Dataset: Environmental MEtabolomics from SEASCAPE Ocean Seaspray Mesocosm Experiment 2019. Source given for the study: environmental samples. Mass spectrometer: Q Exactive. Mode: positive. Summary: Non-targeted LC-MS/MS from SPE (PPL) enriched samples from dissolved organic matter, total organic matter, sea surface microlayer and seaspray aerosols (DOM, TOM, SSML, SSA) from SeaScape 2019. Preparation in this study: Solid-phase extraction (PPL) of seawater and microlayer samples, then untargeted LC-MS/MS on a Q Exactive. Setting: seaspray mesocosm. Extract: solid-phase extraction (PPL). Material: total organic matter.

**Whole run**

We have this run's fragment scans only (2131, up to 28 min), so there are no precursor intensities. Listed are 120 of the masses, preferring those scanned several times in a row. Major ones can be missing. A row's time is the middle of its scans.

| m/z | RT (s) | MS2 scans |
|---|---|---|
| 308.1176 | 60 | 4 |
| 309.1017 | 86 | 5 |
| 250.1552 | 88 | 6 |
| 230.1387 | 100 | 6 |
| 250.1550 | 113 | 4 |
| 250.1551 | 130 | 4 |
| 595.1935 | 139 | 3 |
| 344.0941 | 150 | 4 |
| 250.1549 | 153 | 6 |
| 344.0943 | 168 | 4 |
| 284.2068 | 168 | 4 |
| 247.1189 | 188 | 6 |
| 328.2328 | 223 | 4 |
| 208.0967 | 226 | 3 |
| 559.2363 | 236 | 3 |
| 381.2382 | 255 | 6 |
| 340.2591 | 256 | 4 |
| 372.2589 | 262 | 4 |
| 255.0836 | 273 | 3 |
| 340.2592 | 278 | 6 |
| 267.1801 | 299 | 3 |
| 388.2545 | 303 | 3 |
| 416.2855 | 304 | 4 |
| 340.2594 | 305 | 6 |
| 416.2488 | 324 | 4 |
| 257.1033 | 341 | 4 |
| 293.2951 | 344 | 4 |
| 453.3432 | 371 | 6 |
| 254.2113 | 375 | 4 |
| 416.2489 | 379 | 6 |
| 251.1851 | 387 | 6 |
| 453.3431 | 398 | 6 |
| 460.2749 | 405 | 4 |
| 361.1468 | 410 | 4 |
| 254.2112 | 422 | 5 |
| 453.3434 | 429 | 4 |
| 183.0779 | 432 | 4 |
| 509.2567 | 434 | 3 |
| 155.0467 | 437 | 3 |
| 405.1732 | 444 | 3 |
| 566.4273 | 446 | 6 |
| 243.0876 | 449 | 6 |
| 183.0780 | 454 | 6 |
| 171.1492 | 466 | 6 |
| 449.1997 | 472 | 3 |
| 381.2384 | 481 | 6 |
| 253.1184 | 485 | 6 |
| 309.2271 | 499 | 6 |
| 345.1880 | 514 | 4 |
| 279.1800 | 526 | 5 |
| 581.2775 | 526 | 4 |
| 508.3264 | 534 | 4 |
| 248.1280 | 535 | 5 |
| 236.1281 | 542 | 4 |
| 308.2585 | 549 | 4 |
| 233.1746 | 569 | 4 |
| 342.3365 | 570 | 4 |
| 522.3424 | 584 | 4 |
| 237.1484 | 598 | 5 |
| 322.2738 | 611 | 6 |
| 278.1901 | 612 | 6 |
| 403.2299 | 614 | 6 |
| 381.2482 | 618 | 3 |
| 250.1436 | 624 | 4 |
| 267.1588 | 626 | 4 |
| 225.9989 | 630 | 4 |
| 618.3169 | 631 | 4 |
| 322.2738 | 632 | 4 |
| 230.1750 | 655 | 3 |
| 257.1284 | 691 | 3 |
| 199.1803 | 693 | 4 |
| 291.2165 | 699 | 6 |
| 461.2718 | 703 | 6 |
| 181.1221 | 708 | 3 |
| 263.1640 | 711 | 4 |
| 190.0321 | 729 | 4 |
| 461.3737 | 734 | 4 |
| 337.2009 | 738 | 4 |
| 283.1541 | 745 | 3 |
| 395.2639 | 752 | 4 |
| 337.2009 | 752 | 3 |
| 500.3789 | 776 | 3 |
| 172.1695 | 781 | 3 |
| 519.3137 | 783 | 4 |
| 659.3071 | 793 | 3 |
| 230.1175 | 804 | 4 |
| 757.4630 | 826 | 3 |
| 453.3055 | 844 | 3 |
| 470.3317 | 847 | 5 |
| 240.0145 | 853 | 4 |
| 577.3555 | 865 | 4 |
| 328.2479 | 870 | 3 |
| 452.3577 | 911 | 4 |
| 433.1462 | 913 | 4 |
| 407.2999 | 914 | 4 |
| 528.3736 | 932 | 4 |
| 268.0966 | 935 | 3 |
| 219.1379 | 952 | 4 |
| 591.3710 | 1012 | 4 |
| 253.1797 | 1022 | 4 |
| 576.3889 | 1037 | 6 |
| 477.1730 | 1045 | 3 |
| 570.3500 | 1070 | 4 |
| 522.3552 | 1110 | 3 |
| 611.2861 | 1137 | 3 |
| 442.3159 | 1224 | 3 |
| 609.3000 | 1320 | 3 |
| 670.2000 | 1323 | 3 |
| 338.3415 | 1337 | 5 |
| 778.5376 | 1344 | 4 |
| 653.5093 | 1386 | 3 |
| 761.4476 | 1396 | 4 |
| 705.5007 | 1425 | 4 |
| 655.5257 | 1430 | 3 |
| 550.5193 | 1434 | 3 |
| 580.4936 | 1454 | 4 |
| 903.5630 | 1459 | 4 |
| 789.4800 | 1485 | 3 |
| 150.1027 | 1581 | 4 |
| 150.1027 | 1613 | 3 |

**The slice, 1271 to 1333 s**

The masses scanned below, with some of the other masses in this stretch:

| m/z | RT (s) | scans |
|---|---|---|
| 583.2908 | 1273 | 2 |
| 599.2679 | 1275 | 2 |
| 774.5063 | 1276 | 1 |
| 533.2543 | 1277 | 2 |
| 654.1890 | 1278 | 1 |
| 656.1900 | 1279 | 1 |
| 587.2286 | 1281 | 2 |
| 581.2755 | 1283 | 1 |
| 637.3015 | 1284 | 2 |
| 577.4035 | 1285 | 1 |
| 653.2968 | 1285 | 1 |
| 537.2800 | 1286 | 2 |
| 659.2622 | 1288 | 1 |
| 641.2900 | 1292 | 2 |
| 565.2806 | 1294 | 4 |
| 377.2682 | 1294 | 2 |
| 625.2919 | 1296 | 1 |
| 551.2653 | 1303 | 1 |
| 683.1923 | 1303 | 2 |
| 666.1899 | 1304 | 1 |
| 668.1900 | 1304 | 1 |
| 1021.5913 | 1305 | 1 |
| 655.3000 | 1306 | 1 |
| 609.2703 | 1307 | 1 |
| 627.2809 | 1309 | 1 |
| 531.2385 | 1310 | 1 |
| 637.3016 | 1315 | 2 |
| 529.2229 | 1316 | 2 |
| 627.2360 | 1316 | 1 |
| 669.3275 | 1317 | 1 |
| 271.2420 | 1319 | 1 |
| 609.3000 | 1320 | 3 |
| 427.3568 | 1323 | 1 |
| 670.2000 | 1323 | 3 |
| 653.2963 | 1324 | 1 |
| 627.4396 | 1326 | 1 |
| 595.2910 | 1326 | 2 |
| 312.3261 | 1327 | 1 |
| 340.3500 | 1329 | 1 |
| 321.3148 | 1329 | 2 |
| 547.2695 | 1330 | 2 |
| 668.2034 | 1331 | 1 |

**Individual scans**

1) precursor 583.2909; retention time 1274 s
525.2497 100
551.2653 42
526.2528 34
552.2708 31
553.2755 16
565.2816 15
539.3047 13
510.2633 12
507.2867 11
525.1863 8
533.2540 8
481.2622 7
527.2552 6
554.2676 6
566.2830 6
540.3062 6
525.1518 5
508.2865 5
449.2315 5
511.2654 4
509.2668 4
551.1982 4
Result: Best ion formula, uncertain: C34H39N4O5+. (p = 0.51).
Assigned peaks: m/z 565.2816 C34H37N4O4+ loss of H2O | m/z 551.2653 C33H35N4O4+ loss of CH4O | m/z 533.2540 C33H33N4O3+ | m/z 525.2497 C31H33N4O4+ loss of C3H6O | m/z 510.2633 C33H36NO4+ loss of CH3N3O | m/z 449.2315 C28H33O5+

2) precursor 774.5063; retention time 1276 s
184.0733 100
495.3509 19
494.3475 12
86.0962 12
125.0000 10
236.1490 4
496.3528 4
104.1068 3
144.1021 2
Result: phosphatidylcholine; PC 36:8; C44H72NO8P; [M+H]+. Sum composition; the individual chains are not resolved.
Assigned peaks: m/z 236.1490 C10H22NO5+ | m/z 184.0733 C5H15NO4P+ | m/z 125.0000 C2H6O4P+ | m/z 86.0962 C5H12N+

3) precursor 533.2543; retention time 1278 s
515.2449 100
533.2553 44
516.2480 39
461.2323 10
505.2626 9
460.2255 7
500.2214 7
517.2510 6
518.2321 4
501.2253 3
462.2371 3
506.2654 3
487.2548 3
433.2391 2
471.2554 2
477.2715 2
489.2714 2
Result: Best ion formula, uncertain: C33H33N4O3+. (p = 0.60).
Assigned peaks: m/z 533.2553 C33H33N4O3+ precursor | m/z 515.2449 C33H31N4O2+ loss of H2O | m/z 461.2323 C30H29N4O+ loss of C3H4O2

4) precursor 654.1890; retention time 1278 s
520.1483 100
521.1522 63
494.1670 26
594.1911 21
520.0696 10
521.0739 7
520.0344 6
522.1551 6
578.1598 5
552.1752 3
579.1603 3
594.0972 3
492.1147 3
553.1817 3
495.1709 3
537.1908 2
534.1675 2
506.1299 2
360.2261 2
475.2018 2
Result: Candidate ion formulas, none certain: C33H31F3N3O6S+, score 0.26. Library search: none.

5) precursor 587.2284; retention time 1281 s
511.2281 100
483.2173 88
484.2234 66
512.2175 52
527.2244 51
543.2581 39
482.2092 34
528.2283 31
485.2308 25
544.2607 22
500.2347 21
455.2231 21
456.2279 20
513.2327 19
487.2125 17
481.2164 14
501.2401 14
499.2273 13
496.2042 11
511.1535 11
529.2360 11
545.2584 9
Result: Best ion formula, uncertain: C35H31N4O5+. This scan alone may not settle the call.

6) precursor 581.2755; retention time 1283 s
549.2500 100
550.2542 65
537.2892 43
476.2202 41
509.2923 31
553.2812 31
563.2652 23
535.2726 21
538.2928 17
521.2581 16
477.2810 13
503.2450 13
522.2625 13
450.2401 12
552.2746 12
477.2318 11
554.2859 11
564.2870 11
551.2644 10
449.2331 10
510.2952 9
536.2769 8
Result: Ion C34H37N4O5+, likely [M+H]+ of C34H36N4O5; structure open. (p = 0.78). Likely class: Tetrapyrroles and derivatives.
Assigned peaks: m/z 563.2652 C34H35N4O4+ loss of H2O | m/z 553.2812 C33H37N4O4+ loss of CO | m/z 551.2644 C33H35N4O4+ loss of CH2O | m/z 549.2500 C33H33N4O4+ loss of CH4O | m/z 509.2923 C32H37N4O2+ loss of C2O3 | m/z 476.2202 C30H28N4O2+• | m/z 449.2331 C29H29N4O+

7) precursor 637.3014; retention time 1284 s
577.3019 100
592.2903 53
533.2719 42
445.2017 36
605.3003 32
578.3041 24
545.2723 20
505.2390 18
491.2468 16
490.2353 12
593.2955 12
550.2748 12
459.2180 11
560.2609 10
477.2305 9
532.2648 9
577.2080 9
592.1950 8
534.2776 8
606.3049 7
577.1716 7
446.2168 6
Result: Composition C37H41N4O6+; not identified further. This scan alone may not settle the call.

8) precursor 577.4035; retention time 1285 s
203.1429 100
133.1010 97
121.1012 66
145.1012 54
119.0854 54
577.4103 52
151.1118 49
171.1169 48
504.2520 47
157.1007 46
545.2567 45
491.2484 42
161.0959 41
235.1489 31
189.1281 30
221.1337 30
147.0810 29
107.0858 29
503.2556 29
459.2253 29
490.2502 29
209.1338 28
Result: Small ions: 171.1169 C13H15+, 157.1007 C12H13+, 151.1118 C10H15O+, 145.1012 C11H13+, 133.1010 C10H13+, 121.1012 C9H13+, 119.0854 C9H11+, 107.0858 C8H11+. No confident formula. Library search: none.

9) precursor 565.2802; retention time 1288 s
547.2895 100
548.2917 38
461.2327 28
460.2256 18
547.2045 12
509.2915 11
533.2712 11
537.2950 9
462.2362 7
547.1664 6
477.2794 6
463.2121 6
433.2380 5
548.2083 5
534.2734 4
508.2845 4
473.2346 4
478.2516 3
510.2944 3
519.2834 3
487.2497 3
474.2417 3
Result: Best ion formula, uncertain: C34H37N4O4+. Much of the strong signal is not assigned to this ion.

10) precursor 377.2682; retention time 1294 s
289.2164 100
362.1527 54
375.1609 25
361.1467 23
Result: Composition C23H37O4+; not identified further. This scan alone may not settle the call.

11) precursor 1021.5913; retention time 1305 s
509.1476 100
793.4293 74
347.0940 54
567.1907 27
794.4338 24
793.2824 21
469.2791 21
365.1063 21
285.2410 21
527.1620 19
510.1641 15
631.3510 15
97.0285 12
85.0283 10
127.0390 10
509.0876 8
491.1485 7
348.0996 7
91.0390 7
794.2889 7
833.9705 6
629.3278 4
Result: Small ions: 127.0390 C6H7O3+, 97.0285 C5H5O2+, 91.0390 C3H7O3+, 85.0283 C4H5O2+. No confident formula. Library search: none.

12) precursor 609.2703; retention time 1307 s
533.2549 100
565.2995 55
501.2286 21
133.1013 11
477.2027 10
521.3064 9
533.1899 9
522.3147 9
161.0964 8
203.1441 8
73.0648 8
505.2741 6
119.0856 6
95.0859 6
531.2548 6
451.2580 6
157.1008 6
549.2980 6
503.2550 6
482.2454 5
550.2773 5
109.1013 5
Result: Small ions: 157.1008 C12H13+, 133.1013 C10H13+, 119.0856 C9H11+, 109.1013 C8H13+, 95.0859 C7H11+, 73.0648 C4H9O+. No confident formula. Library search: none.

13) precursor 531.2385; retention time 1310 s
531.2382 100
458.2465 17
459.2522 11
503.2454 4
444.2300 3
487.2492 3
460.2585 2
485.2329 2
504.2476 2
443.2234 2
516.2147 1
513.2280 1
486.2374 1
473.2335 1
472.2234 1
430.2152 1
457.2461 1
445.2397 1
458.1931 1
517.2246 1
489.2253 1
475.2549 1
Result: Losses from the precursor: CO2 to 487.2492, CH2O2 to 485.2329. No confident formula. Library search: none.

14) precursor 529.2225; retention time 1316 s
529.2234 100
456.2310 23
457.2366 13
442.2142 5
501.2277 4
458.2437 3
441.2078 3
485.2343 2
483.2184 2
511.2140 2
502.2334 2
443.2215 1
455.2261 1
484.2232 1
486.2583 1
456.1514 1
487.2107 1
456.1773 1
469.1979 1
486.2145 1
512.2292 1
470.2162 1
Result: Tentatively Cc1cc(C)c(-c2c3nc(cc4nc(cc5[nH]c(c6c7[nH]c2cc7C(=O)OC6=O)CC5(C)C)C=C4)C=C3)c(C)c1 or a related isomer (C33H28N4O3, [M+H]+). (p = 0.51).
Assigned peaks: m/z 529.2234 C33H29N4O3+ precursor | m/z 511.2140 C33H27N4O2+ loss of H2O | m/z 501.2277 C32H29N4O2+ loss of CO | m/z 485.2343 C32H29N4O+ loss of CO2 | m/z 483.2184 C32H27N4O+ loss of CH2O2 | m/z 456.2310 C31H28N4+• | m/z 443.2215 C30H27N4+ loss of C3H2O3 | m/z 442.2142 C30H26N4+• | m/z 441.2078 C30H25N4+ loss of C3H4O3
Ranked candidates for C33H28N4O3 [M+H]+: Cc1cc(C)c(-c2c3nc(cc4nc(cc5[nH]c(c6c7[nH]c2cc7C(=O)OC6=O)CC5(C)C)C=C4)C=C3)c(C)c1: 30% | C=CC1=C(C)C2=NC1=CC1=NC(=CC3=NC4=C(C(=O)OC(=O)C4=C3C)C3=NC(=C2)C(C)=C3C=CC)C(CC)=C1C (in silico): 3% | other: 67%

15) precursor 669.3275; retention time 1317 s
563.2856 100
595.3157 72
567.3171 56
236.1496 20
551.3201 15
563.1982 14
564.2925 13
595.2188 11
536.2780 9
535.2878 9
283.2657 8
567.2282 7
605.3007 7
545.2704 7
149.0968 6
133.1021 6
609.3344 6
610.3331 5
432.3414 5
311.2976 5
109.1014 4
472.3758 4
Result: Ion C38H45N4O7+, likely [M+H]+ of C38H44N4O7; structure open. This scan alone may not settle the call. (p = 0.90).
Assigned peaks: m/z 595.3157 C37H43N2O5+ loss of CH2N2O2 | m/z 564.2925 C31H40N4O6+• | m/z 563.2856 C31H39N4O6+ | m/z 236.1496 C10H22NO5+ | m/z 149.0968 C10H13O+ | m/z 133.1021 C10H13+ | m/z 109.1014 C8H13+
Ranked candidates for C38H44N4O7 [M+H]+: CCc1c(C)c2[nH]c1=Cc1[nH]c3c(c1C)C(=O)C(C)(C(=O)OC)C3=C1NC(=Cc3[nH]c(c(CC(=O)OC)c3C)C=2)C(C)C1CCC(=O)OC: 19% | other: 81%

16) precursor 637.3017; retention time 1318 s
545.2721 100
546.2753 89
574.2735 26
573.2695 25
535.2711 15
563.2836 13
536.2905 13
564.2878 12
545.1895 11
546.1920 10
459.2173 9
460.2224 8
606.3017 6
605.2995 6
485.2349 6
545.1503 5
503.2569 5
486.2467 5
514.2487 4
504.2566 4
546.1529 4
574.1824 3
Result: Composition C37H41N4O6+; not identified further. This scan alone may not settle the call.

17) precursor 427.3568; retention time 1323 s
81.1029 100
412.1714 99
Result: Composition C29H47O2+; not identified further. This scan alone may not settle the call.

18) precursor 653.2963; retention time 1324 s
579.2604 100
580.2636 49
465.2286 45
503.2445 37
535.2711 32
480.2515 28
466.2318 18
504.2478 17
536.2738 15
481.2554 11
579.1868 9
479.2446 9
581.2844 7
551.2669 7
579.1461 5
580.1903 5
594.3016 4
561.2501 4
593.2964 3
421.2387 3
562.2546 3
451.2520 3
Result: Ion C37H41N4O7+, likely [M+H]+ of C37H40N4O7; structure open. (p = 0.74).
Assigned peaks: m/z 579.2604 C34H35N4O5+ loss of C3H6O2 | m/z 535.2711 C33H35N4O3+ | m/z 503.2445 C32H31N4O2+ | m/z 479.2446 C30H31N4O2+ | m/z 465.2286 C29H29N4O2+
Ranked candidates for C37H40N4O7 [M+H]+: C=Cc1c2[nH]c(c1C)C=C1N=C(C(=C(O)C(=O)OC)C3=NC(=CC4=NC(=C2)C(C)=C4CC)C(C)=C3C(=O)OC)C(CCC(=O)OC)C1C: 12% | other: 88%

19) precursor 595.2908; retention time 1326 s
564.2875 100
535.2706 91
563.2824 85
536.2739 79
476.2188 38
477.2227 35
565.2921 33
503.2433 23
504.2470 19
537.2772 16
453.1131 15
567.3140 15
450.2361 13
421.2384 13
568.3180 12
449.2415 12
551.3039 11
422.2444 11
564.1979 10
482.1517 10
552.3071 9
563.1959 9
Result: Best ion formula, uncertain: C35H39N4O5+.

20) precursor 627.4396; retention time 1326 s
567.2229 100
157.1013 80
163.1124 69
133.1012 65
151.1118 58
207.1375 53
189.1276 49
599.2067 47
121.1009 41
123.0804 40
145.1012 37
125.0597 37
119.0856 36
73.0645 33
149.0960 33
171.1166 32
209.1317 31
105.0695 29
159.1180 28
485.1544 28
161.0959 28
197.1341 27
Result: Composition C42H59O4+; not identified further. (p = 0.99). Likely class: Prenol lipids.
Assigned peaks: m/z 209.1317 C16H17+ | m/z 207.1375 C13H19O2+ | m/z 189.1276 C13H17O+ | m/z 171.1166 C13H15+ | m/z 163.1124 C11H15O+ | m/z 161.0959 C11H13O+ | m/z 157.1013 C12H13+ | m/z 151.1118 C10H15O+ | m/z 149.0960 C10H13O+ | m/z 145.1012 C11H13+ | m/z 133.1012 C10H13+ | m/z 125.0597 C7H9O2+ | m/z 123.0804 C8H11O+ | m/z 121.1009 C9H13+ | m/z 119.0856 C9H11+ | m/z 105.0695 C8H9+ | m/z 73.0645 C4H9O+

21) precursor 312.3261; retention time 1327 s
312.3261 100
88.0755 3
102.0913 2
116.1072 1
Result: Ion C20H42NO+, likely [M+H]+ of C20H41NO; structure open. (p = 0.90).
Assigned peaks: m/z 312.3261 C20H42NO+ precursor | m/z 116.1072 C6H14NO+ | m/z 102.0913 C5H12NO+ | m/z 88.0755 C4H10NO+

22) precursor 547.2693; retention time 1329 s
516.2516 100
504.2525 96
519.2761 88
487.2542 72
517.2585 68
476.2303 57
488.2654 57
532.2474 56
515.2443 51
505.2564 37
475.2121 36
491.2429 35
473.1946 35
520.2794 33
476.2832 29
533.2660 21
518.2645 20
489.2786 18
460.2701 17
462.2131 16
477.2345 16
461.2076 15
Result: Best ion formula, uncertain: C34H35N4O3+.

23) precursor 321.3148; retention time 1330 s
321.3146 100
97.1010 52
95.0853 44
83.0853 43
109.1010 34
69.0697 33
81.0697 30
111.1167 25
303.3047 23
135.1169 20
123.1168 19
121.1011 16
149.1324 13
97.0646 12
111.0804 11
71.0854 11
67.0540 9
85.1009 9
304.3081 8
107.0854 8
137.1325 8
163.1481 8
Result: Composition C22H41O+; not identified further. (p = 1.00).
Assigned peaks: m/z 321.3146 C22H41O+ precursor | m/z 303.3047 C22H39+ loss of H2O | m/z 163.1481 C12H19+ | m/z 149.1324 C11H17+ | m/z 137.1325 C10H17+ | m/z 135.1169 C10H15+ | m/z 123.1168 C9H15+ | m/z 121.1011 C9H13+ | m/z 111.1167 C8H15+ | m/z 111.0804 C7H11O+ | m/z 109.1010 C8H13+ | m/z 107.0854 C8H11+ | m/z 97.1010 C7H13+ | m/z 97.0646 C6H9O+ | m/z 95.0853 C7H11+ | m/z 85.1009 C6H13+ | m/z 83.0853 C6H11+ | m/z 81.0697 C6H9+ | m/z 71.0854 C5H11+ | m/z 69.0697 C5H9+ | m/z 67.0540 C5H7+

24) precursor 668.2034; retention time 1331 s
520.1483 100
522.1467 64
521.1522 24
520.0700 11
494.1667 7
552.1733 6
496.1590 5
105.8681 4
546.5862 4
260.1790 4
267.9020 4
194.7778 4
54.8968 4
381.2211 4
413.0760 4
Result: Losses from the precursor: C6H10O4 to 522.1467. Candidate ion formulas, none certain: C34H35N3NaO8S+, score 0.26. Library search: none.

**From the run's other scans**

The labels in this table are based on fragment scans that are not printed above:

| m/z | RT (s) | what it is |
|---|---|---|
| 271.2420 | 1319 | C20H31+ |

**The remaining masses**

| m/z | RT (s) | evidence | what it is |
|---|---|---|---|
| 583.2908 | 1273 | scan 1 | tentatively C34H39N4O5+ |
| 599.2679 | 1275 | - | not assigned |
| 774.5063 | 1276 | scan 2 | PC 36:8, C44H72NO8P [M+H]+ |
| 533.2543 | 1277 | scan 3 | tentatively C33H33N4O3+ |
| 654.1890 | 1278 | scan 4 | not assigned |
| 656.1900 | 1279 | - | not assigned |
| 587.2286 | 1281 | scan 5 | tentatively C35H31N4O5+ |
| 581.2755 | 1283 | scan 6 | probably C34H36N4O5 [M+H]+ |
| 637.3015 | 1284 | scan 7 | probably C37H41N4O6+ |
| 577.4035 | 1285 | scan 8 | not assigned |
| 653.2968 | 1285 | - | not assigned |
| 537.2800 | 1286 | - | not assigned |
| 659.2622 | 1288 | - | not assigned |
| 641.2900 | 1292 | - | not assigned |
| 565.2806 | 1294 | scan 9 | tentatively C34H37N4O4+ (the spectrum may be mixed) |
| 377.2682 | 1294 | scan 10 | probably C23H37O4+ |
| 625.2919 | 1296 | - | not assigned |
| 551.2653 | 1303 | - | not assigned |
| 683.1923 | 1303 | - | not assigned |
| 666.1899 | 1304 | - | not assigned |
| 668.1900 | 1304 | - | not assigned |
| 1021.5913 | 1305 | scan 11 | not assigned |
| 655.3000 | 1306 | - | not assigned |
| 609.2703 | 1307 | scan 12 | not assigned |
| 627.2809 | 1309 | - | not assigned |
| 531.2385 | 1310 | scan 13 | not assigned |
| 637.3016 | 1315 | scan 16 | probably C37H41N4O6+ |
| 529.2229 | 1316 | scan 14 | tentatively Cc1cc(C)c(-c2c3nc(cc4nc(cc5[nH]c(c6c7[nH]c2cc7C(=O)OC6=O)CC5(C)C)C=C4)C=C3)c(C)c1 or an isomer, C33H28N4O3 [M+H]+ |
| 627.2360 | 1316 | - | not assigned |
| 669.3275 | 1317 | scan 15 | probably C38H44N4O7 [M+H]+ |
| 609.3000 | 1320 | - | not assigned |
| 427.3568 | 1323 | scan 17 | probably C29H47O2+ |
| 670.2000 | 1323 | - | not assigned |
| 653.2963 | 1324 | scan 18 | probably C37H40N4O7 [M+H]+ |
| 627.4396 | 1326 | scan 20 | C42H59O4+ |
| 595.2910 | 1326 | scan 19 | tentatively C35H39N4O5+ |
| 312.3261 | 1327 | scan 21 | probably C20H41NO [M+H]+ |
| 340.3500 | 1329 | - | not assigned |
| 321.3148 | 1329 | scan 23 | C22H41O+ |
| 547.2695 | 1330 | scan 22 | tentatively C34H35N4O3+ |
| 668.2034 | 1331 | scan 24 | not assigned |